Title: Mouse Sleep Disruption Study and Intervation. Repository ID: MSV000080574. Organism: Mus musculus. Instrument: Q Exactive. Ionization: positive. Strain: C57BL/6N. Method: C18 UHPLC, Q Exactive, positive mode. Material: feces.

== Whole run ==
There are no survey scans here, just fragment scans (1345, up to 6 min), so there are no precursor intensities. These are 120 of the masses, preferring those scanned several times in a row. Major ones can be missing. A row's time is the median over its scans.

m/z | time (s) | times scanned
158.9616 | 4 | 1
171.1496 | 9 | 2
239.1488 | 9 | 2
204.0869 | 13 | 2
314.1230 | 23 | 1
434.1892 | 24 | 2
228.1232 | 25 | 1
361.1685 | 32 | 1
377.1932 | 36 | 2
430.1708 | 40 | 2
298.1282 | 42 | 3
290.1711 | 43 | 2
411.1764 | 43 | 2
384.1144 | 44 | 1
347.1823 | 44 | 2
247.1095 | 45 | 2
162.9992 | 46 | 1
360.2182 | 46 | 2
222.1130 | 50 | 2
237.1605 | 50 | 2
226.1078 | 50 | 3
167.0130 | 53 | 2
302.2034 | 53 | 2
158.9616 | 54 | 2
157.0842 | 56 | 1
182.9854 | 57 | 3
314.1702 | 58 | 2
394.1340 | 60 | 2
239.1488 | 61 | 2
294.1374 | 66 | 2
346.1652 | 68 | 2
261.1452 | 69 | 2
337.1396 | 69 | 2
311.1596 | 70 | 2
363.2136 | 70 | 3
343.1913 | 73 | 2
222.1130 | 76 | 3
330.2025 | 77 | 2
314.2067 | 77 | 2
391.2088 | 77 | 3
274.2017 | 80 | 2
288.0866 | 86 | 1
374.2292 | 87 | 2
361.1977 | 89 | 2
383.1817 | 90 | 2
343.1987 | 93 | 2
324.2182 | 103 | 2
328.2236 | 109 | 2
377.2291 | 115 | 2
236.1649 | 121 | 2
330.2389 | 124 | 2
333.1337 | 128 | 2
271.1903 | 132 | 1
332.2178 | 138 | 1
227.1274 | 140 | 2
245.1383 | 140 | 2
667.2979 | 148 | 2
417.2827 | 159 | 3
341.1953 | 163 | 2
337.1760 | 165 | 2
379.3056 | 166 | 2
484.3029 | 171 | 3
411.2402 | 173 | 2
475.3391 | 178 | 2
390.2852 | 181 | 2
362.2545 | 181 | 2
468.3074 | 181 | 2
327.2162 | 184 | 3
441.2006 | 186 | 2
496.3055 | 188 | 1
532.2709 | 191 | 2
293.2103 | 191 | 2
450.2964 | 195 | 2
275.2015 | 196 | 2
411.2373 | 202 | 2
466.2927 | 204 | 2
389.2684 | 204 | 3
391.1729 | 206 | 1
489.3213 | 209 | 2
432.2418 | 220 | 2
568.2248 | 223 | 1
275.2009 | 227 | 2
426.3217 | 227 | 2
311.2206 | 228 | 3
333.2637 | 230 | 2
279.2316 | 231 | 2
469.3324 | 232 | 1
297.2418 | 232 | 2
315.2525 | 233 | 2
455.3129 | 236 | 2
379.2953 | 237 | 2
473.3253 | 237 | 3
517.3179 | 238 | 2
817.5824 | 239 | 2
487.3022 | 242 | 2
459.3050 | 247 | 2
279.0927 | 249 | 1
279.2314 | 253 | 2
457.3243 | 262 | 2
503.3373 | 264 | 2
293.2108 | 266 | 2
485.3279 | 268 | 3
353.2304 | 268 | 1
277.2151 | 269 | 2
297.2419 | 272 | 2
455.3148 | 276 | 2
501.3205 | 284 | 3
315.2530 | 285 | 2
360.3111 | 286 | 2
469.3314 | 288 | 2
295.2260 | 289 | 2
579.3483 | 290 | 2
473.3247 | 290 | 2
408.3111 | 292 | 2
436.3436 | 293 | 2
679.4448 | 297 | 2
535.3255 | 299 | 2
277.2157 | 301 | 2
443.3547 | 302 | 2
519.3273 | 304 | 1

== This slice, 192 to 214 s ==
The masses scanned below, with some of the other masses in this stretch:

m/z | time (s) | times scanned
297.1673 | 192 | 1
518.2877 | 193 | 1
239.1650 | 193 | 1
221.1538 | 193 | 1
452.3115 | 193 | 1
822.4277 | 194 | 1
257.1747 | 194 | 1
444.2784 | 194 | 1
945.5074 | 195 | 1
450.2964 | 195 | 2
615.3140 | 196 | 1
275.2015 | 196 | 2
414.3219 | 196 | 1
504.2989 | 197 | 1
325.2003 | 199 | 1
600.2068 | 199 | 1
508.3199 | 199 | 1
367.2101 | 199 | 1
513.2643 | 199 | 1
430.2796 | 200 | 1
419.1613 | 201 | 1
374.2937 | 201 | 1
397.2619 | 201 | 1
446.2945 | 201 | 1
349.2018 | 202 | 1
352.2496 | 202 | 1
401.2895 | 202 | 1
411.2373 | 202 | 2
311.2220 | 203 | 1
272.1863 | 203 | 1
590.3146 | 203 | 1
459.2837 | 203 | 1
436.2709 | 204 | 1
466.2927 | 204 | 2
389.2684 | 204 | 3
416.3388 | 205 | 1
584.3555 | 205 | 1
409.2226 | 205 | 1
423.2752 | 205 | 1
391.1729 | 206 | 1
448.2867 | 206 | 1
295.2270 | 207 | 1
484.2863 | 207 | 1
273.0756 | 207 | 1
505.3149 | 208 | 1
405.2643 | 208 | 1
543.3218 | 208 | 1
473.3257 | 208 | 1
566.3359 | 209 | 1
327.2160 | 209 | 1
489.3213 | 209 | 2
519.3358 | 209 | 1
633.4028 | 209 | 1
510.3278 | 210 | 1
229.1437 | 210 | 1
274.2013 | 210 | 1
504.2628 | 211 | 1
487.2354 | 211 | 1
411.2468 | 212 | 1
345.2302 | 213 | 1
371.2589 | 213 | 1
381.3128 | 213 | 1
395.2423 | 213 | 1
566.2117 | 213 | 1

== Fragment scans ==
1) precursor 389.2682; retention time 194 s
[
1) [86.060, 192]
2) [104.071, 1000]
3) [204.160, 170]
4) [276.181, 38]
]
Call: Ion formula C24H37O4+; adduct and structure open. A better scan would help confirm this. Some main peaks are unassigned, so the spectrum may be mixed.

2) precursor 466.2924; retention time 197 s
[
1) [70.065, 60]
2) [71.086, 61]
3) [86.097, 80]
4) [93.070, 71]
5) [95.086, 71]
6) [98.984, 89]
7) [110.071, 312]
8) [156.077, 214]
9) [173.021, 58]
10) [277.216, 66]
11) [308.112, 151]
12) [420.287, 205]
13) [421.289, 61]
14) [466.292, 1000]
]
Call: Ion formula probably C24H40N3O6+. (p = 0.64).
Assigned peaks: 466.292: precursor | 420.287: C23H38N3O4+ (CH2O2 lost) | 308.112: C15H18NO6+ (C9H22N2 lost) | 277.216: C18H29O2+ (C6H11N3O4 lost) | 156.077: C6H10N3O2+ | 110.071: C5H8N3+ | 95.086: C7H11+ | 93.070: C7H9+ | 86.097: C5H12N+ | 71.086: C5H11+ | 70.065: C4H8N+

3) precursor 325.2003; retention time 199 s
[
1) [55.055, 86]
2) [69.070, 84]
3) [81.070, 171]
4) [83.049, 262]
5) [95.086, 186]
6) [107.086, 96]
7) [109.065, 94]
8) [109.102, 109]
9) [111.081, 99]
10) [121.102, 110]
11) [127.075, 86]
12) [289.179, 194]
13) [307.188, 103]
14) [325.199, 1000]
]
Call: Precursor loses 2 H2O to 289.179. Fragments with one fitting formula: 109.102 C8H13+, 109.065 C7H9O+, 107.086 C8H11+, 95.086 C7H11+, 83.049 C5H7O+, 81.070 C6H9+, 69.070 C5H9+, 55.055 C4H7+.

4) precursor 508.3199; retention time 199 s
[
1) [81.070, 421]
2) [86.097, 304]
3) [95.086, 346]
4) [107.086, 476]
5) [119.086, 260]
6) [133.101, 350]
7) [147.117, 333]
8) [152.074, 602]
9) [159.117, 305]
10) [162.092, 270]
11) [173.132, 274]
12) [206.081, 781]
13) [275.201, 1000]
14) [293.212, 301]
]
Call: Ranked ion formulas (unconfirmed): C27H46N3O4S+ 0.25; C28H47NO5P+ 0.22. Fragments with one fitting formula: 173.132 C13H17+, 159.117 C12H15+, 147.117 C11H15+, 133.101 C10H13+, 119.086 C9H11+, 107.086 C8H11+, 95.086 C7H11+, 86.097 C5H12N+, 81.070 C6H9+. Commonly read as 86.097 (leucine or isoleucine immonium), though other structures fit.

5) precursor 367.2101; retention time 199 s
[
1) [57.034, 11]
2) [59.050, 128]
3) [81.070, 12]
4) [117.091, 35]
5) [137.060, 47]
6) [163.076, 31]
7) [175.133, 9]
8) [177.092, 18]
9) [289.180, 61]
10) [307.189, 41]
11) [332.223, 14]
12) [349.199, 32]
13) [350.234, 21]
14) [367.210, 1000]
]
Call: Likely formula C18H32O6 ([M+Na]+, ion C18H32NaO6+). (p = 0.78).
Assigned peaks: 367.210: precursor | 349.199: C18H30NaO5+ (H2O lost) | 307.189: C16H28NaO4+ (C2H4O2 lost) | 289.180: C18H25O3+ | 177.092: C11H13O2+ | 175.133: C9H19O3+ (C9H13NaO3 lost) | 163.076: C10H11O2+ | 137.060: C8H9O2+ | 117.091: C6H13O2+ | 81.070: C6H9+ | 59.050: C3H7O+ | 57.034: C3H5O+

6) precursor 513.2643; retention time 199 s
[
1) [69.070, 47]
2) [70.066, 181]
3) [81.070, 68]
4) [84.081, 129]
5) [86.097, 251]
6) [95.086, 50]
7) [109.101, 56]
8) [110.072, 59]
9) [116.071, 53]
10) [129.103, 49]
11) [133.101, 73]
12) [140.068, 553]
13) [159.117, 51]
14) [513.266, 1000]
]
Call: Fragments with one fitting formula: 159.117 C12H15+, 133.101 C10H13+, 129.103 C6H13N2O+, 116.071 C5H10NO2+, 109.101 C8H13+, 95.086 C7H11+, 86.097 C5H12N+, 84.081 C5H10N+, 81.070 C6H9+, 70.066 C4H8N+, 69.070 C5H9+. Commonly read as 86.097 (leucine or isoleucine immonium), 84.081 (lysine or pipecolate immonium), 70.066 (proline immonium), though other structures fit.

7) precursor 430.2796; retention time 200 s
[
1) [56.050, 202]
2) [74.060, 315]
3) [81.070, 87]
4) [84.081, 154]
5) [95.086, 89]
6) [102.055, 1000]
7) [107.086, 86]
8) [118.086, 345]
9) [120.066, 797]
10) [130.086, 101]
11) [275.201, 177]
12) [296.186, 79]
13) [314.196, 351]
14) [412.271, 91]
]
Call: Likely formula C22H39NO7 ([M+H]+, ion C22H40NO7+). (p = 0.74).
Assigned peaks: 412.271: C22H38NO6+ (H2O lost) | 314.196: C16H28NO5+ (C6H12O2 lost) | 296.186: C16H26NO4+ (C6H14O3 lost) | 130.086: C6H12NO2+ | 120.066: C4H10NO3+ | 118.086: C5H12NO2+ | 107.086: C8H11+ | 102.055: C4H8NO2+ | 95.086: C7H11+ | 84.081: C5H10N+ | 81.070: C6H9+ | 74.060: C3H8NO+ | 56.050: C3H6N+

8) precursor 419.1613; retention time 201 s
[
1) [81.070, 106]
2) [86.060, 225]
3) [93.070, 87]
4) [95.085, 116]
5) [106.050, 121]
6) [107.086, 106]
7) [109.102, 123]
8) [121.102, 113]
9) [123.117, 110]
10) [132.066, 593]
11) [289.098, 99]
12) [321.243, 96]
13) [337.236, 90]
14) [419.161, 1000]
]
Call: Ranked ion formulas (unconfirmed): C24H23N2O5+ 0.15. Fragments with one fitting formula: 132.066 C5H10NO3+, 123.117 C9H15+, 109.102 C8H13+, 107.086 C8H11+, 106.050 C3H8NO3+, 95.085 C7H11+, 93.070 C7H9+, 86.060 C4H8NO+, 81.070 C6H9+.

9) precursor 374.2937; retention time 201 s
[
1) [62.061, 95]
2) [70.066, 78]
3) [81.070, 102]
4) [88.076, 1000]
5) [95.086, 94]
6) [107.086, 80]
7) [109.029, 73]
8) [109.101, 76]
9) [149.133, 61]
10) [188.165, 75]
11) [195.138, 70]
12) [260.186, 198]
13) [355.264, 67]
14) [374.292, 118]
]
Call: Fragments with one fitting formula: 149.133 C11H17+, 109.101 C8H13+, 107.086 C8H11+, 95.086 C7H11+, 88.076 C4H10NO+, 81.070 C6H9+, 70.066 C4H8N+, 62.061 C2H8NO+.

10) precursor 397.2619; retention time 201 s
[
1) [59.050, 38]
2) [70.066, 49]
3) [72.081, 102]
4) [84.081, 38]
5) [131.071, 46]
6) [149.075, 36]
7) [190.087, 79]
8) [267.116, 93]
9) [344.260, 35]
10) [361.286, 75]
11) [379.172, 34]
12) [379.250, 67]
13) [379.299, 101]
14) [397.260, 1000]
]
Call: Precursor loses HCl to 361.286. Fragments with one fitting formula: 131.071 C6H11O3+, 84.081 C5H10N+, 72.081 C4H10N+, 70.066 C4H8N+, 59.050 C3H7O+. Commonly read as 84.081 (lysine or pipecolate immonium), 70.066 (proline immonium), though other structures fit.

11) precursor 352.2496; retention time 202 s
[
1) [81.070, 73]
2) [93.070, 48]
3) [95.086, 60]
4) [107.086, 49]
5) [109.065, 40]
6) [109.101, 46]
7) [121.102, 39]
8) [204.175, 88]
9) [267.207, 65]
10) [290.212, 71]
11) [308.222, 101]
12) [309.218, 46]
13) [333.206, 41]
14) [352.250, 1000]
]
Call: Ion formula probably C20H34NO4+. (p = 0.76).
Assigned peaks: 352.250: precursor | 308.222: C18H30NO3+ (C2H4O lost) | 290.212: C18H28NO2+ (C2H6O2 lost) | 204.175: C14H22N+ (C6H12O4 lost) | 109.101: C8H13+ | 109.065: C7H9O+ | 107.086: C8H11+ | 95.086: C7H11+ | 93.070: C7H9+ | 81.070: C6H9+

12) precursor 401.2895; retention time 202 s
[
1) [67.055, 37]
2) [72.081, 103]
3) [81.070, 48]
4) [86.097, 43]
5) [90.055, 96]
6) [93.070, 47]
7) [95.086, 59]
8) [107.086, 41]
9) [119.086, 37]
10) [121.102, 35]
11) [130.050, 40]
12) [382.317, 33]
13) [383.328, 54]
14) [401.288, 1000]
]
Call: Fragments with one fitting formula: 130.050 C5H8NO3+, 119.086 C9H11+, 107.086 C8H11+, 95.086 C7H11+, 93.070 C7H9+, 90.055 C3H8NO2+, 86.097 C5H12N+, 81.070 C6H9+, 72.081 C4H10N+, 67.055 C5H7+. Commonly read as 86.097 (leucine or isoleucine immonium), though other structures fit.

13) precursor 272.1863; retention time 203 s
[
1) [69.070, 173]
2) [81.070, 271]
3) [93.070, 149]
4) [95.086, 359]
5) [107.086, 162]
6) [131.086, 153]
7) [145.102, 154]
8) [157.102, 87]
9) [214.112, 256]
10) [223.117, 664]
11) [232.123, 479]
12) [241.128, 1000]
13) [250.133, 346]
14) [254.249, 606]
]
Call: Likely formula C14H22O4 ([M+NH4]+, ion C14H26NO4+). Some main peaks are unassigned, so the spectrum may be mixed.

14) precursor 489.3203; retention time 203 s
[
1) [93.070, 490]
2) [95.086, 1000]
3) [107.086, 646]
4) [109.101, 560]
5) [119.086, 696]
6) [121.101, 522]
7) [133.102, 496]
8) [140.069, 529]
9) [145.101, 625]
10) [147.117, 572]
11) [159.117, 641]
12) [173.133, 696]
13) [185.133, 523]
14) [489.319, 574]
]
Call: Level 4: C28H39F3N4 | [M+H]+.
Assigned peaks: 489.319: precursor | 185.133: C14H17+ | 173.133: C13H17+ | 159.117: C12H15+ | 147.117: C11H15+ | 145.101: C11H13+ | 140.069: C5H9F3N+ | 133.102: C10H13+ | 119.086: C9H11+ | 109.101: C8H13+ | 107.086: C8H11+ | 95.086: C7H11+ | 93.070: C7H9+

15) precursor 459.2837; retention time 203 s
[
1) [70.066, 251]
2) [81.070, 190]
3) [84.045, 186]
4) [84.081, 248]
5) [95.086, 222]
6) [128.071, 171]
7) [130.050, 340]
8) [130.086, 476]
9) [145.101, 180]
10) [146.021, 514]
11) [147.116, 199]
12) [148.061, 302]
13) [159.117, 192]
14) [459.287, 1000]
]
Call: Fragments with one fitting formula: 159.117 C12H15+, 145.101 C11H13+, 130.050 C5H8NO3+, 128.071 C6H10NO2+, 95.086 C7H11+, 84.081 C5H10N+, 84.045 C4H6NO+, 81.070 C6H9+, 70.066 C4H8N+. Commonly read as 84.081 (lysine or pipecolate immonium), 84.045 (glutamate or glutamine fragment), 70.066 (proline immonium), though other structures fit.

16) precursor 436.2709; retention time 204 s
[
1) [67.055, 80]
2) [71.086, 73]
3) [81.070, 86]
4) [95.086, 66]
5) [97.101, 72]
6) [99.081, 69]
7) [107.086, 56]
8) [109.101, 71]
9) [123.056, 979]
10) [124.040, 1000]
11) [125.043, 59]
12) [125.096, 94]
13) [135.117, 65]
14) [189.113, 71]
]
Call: Ranked ion formulas (unconfirmed): C25H34N5O2+ 0.18. Fragments with one fitting formula: 135.117 C10H15+, 124.040 C6H6NO2+, 123.056 C6H7N2O+, 109.101 C8H13+, 107.086 C8H11+, 99.081 C6H11O+, 97.101 C7H13+, 95.086 C7H11+, 81.070 C6H9+, 71.086 C5H11+, 67.055 C5H7+.

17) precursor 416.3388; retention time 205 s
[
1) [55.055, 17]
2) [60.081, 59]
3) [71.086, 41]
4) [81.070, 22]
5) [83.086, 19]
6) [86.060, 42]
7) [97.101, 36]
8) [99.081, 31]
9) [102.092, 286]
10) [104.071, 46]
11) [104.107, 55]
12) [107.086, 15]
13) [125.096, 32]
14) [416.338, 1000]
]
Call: Ion formula probably C23H46NO5+. (p = 0.85).
Assigned peaks: 416.338: precursor | 125.096: C8H13O+ | 107.086: C8H11+ | 104.107: C5H14NO+ | 104.071: C4H10NO2+ | 102.092: C5H12NO+ | 99.081: C6H11O+ | 97.101: C7H13+ | 86.060: C4H8NO+ | 83.086: C6H11+ | 81.070: C6H9+ | 71.086: C5H11+ | 60.081: C3H10N+ | 55.055: C4H7+

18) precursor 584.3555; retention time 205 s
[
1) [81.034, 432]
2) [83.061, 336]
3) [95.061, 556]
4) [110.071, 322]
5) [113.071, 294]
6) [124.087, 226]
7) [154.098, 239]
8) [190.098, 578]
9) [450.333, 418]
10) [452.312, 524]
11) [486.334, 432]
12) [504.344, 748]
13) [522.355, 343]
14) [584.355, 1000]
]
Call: Ranked ion formulas (unconfirmed): C29H50N3O9+ 0.70. Top candidate: [M+H]+ of C29H49N3O9. If C29H50N3O9+: fragments: 522.355 C28H48N3O6+, 504.344 C28H46N3O5+, 486.334 C28H44N3O4+, 452.312 C24H42N3O5+, 450.333 C25H44N3O4+, 190.098 C10H12N3O+, 154.098 C7H12N3O+, 124.087 C6H10N3+, 113.071 C5H9N2O+, 110.071 C5H8N3+, 95.061 C5H7N2+, 83.061 C4H7N2+, 81.034 C5H5O+. Precursor loses C5H8O4 to 452.312.

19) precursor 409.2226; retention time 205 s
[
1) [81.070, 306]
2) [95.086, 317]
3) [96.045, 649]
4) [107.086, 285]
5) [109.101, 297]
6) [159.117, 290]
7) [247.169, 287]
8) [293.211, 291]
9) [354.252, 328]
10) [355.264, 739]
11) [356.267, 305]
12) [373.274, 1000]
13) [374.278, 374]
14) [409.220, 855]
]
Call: Precursor loses C6H10O5 to 247.169. Fragments with one fitting formula: 159.117 C12H15+, 109.101 C8H13+, 107.086 C8H11+, 96.045 C5H6NO+, 95.086 C7H11+, 81.070 C6H9+.

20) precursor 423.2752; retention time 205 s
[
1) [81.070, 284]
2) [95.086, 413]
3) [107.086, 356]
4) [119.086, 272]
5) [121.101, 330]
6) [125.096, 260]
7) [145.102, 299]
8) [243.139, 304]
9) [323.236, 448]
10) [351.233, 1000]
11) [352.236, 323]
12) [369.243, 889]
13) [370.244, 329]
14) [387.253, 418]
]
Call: Ranked ion formulas (unconfirmed): C25H35N4O2+ 0.47. Precursor loses 2 H2O to 387.253, 3 H2O to 369.243. Fragments with one fitting formula: 145.102 C11H13+, 125.096 C8H13O+, 119.086 C9H11+, 107.086 C8H11+, 95.086 C7H11+, 81.070 C6H9+.

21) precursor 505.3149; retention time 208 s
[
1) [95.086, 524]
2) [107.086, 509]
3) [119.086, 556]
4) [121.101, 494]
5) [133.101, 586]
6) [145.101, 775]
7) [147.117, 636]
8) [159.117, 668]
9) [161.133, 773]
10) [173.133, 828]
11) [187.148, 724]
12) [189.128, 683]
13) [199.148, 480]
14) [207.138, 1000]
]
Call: Likely formula C29H44O7 ([M+H]+, ion C29H45O7+). (p = 0.95).
Assigned peaks: 207.138: C13H19O2+ | 199.148: C15H19+ | 189.128: C13H17O+ | 187.148: C14H19+ | 173.133: C13H17+ | 161.133: C12H17+ | 159.117: C12H15+ | 147.117: C11H15+ | 145.101: C11H13+ | 133.101: C10H13+ | 119.086: C9H11+ | 107.086: C8H11+ | 95.086: C7H11+

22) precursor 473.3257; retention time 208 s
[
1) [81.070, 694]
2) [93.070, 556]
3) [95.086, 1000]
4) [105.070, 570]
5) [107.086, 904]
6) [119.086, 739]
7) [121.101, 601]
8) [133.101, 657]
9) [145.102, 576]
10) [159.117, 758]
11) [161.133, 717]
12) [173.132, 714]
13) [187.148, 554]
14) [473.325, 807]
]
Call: Fragments with one fitting formula: 173.132 C13H17+, 161.133 C12H17+, 159.117 C12H15+, 145.102 C11H13+, 133.101 C10H13+, 119.086 C9H11+, 107.086 C8H11+, 105.070 C8H9+, 95.086 C7H11+, 93.070 C7H9+, 81.070 C6H9+.

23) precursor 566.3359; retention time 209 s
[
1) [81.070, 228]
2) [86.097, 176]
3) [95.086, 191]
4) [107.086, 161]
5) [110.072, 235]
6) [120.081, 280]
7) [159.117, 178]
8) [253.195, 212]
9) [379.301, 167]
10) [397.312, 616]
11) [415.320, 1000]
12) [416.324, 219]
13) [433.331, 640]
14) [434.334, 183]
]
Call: Ion formula probably C27H52NO9S+. (p = 0.81).
Assigned peaks: 397.312: C24H45O2S+ (C3H7NO7 lost) | 253.195: C19H25+ | 159.117: C12H15+ | 107.086: C8H11+ | 95.086: C7H11+ | 81.070: C6H9+

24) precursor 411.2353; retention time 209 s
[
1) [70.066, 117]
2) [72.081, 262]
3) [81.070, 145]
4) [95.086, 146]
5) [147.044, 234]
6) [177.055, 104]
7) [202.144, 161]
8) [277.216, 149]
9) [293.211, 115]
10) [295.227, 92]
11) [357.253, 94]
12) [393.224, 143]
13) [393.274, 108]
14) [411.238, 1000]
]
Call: Precursor loses H2O to 393.224. Fragments with one fitting formula: 95.086 C7H11+, 81.070 C6H9+, 72.081 C4H10N+, 70.066 C4H8N+. Commonly read as 70.066 (proline immonium), though other structures fit.

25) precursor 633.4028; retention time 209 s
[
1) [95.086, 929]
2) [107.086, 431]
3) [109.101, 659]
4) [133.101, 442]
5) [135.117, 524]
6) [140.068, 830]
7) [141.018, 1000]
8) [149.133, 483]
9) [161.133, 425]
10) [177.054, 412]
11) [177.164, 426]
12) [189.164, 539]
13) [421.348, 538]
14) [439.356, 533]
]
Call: Fragments with one fitting formula: 161.133 C12H17+, 149.133 C11H17+, 135.117 C10H15+, 133.101 C10H13+, 109.101 C8H13+, 107.086 C8H11+, 95.086 C7H11+.

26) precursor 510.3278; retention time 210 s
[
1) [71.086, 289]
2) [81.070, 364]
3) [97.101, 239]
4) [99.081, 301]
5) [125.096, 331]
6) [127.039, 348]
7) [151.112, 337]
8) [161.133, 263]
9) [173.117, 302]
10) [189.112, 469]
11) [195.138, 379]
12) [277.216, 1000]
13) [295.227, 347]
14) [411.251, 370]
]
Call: Ion formula C24H48NO10+; adduct and structure open. A better scan would help confirm this. (p = 0.91).
Assigned peaks: 277.216: C18H29O2+ | 195.138: C12H19O2+ | 189.112: C9H17O4+ | 173.117: C9H17O3+ | 161.133: C12H17+ | 151.112: C10H15O+ | 127.039: C6H7O3+ | 125.096: C8H13O+ | 99.081: C6H11O+ | 97.101: C7H13+ | 81.070: C6H9+ | 71.086: C5H11+

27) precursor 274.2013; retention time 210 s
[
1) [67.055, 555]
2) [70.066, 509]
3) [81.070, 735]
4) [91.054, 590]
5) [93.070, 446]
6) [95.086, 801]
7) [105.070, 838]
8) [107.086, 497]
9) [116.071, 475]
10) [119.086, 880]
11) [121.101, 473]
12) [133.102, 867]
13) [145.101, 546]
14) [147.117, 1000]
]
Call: Likely formula C14H27NO4 ([M+H]+, ion C14H28NO4+). (p = 0.72).
Assigned peaks: 147.117: C11H15+ | 145.101: C11H13+ | 133.102: C10H13+ | 119.086: C9H11+ | 116.071: C5H10NO2+ (C9H18O2 lost) | 107.086: C8H11+ | 105.070: C8H9+ | 95.086: C7H11+ (C7H17NO4 lost) | 93.070: C7H9+ | 91.054: C7H7+ | 81.070: C6H9+ (C8H19NO4 lost) | 70.066: C4H8N+ | 67.055: C5H7+

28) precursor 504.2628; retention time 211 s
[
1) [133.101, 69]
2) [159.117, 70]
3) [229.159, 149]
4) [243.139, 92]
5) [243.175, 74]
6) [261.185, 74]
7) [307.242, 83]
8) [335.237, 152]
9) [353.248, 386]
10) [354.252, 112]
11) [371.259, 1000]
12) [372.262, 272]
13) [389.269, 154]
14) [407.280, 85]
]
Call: Ion formula C24H42NO8S+; adduct and structure open.

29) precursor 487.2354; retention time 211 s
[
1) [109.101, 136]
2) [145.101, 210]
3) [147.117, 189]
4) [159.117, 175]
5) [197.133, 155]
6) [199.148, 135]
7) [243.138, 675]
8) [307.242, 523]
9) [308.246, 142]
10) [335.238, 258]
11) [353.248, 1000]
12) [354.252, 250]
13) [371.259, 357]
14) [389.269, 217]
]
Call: Likely formula C24H38O8S ([M+H]+, ion C24H39O8S+). (p = 0.93). Class: Steroids and steroid derivatives.
Assigned peaks: 389.269: C24H37O4+ (H2O4S lost) | 307.242: C23H31+ | 243.138: C16H19O2+ | 199.148: C15H19+ | 197.133: C15H17+ | 159.117: C12H15+ | 147.117: C11H15+ | 145.101: C11H13+ | 109.101: C8H13+

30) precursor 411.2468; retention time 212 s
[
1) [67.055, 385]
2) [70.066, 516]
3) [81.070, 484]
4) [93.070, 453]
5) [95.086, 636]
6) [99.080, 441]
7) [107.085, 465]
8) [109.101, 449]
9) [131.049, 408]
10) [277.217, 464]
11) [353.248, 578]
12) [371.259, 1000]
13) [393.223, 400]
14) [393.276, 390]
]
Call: Fragments with one fitting formula: 109.101 C8H13+, 107.085 C8H11+, 95.086 C7H11+, 93.070 C7H9+, 81.070 C6H9+, 70.066 C4H8N+, 67.055 C5H7+. Commonly read as 70.066 (proline immonium), though other structures fit.

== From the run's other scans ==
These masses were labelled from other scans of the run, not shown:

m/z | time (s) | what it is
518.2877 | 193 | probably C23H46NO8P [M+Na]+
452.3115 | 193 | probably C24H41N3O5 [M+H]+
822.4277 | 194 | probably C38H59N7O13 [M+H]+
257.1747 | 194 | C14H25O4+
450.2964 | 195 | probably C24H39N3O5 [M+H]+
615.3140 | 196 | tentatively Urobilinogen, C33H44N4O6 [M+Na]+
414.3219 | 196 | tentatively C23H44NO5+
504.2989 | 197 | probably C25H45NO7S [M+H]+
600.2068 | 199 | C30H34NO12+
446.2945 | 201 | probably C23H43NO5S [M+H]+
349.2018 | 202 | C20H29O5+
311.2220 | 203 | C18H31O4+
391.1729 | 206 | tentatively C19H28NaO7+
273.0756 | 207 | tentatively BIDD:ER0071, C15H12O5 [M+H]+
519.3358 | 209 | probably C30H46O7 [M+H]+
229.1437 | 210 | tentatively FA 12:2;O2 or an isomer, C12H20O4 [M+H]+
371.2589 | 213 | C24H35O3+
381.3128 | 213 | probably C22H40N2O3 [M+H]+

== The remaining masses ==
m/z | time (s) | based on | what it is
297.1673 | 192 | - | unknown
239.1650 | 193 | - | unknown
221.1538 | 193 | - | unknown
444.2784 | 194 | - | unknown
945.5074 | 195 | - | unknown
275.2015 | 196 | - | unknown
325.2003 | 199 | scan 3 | unknown
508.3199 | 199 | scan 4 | unknown
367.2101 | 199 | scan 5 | probably C18H32O6 [M+Na]+
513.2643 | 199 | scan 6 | unknown
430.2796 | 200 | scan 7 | probably C22H39NO7 [M+H]+
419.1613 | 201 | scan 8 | unknown
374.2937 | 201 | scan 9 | unknown
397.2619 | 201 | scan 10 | unknown
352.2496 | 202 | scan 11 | tentatively C20H34NO4+
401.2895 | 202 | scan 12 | unknown
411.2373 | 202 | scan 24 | unknown
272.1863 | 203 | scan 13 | probably C14H22O4 [M+NH4]+ (the spectrum may be mixed)
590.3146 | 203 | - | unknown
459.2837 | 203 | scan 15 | unknown
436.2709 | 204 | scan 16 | unknown
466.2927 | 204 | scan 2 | tentatively C24H40N3O6+
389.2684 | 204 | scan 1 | probably C24H37O4+ (the spectrum may be mixed)
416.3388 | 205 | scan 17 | tentatively C23H46NO5+
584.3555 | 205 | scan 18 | unknown
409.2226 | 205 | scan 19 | unknown
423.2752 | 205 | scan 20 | unknown
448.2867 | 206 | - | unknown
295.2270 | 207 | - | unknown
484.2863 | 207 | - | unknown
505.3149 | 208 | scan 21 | probably C29H44O7 [M+H]+
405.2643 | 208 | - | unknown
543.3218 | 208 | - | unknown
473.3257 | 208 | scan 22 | unknown
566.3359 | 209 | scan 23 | tentatively C27H52NO9S+
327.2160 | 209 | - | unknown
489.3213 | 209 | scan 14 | probably C28H39F3N4 [M+H]+
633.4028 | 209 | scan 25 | unknown
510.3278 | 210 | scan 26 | probably C24H48NO10+
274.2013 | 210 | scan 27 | probably C14H27NO4 [M+H]+
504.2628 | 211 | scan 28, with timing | probably [M+NH4]+ of the molecule that gives 487.2354 (C24H38O8S)
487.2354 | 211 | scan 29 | probably C24H38O8S [M+H]+
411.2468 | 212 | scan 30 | unknown
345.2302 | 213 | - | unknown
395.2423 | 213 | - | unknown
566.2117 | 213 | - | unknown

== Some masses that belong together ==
- At 211 s, 2 masses probably come from one molecule, C24H38O8S: 487.2354 [M+H]+ and 504.2628 [M+NH4]+.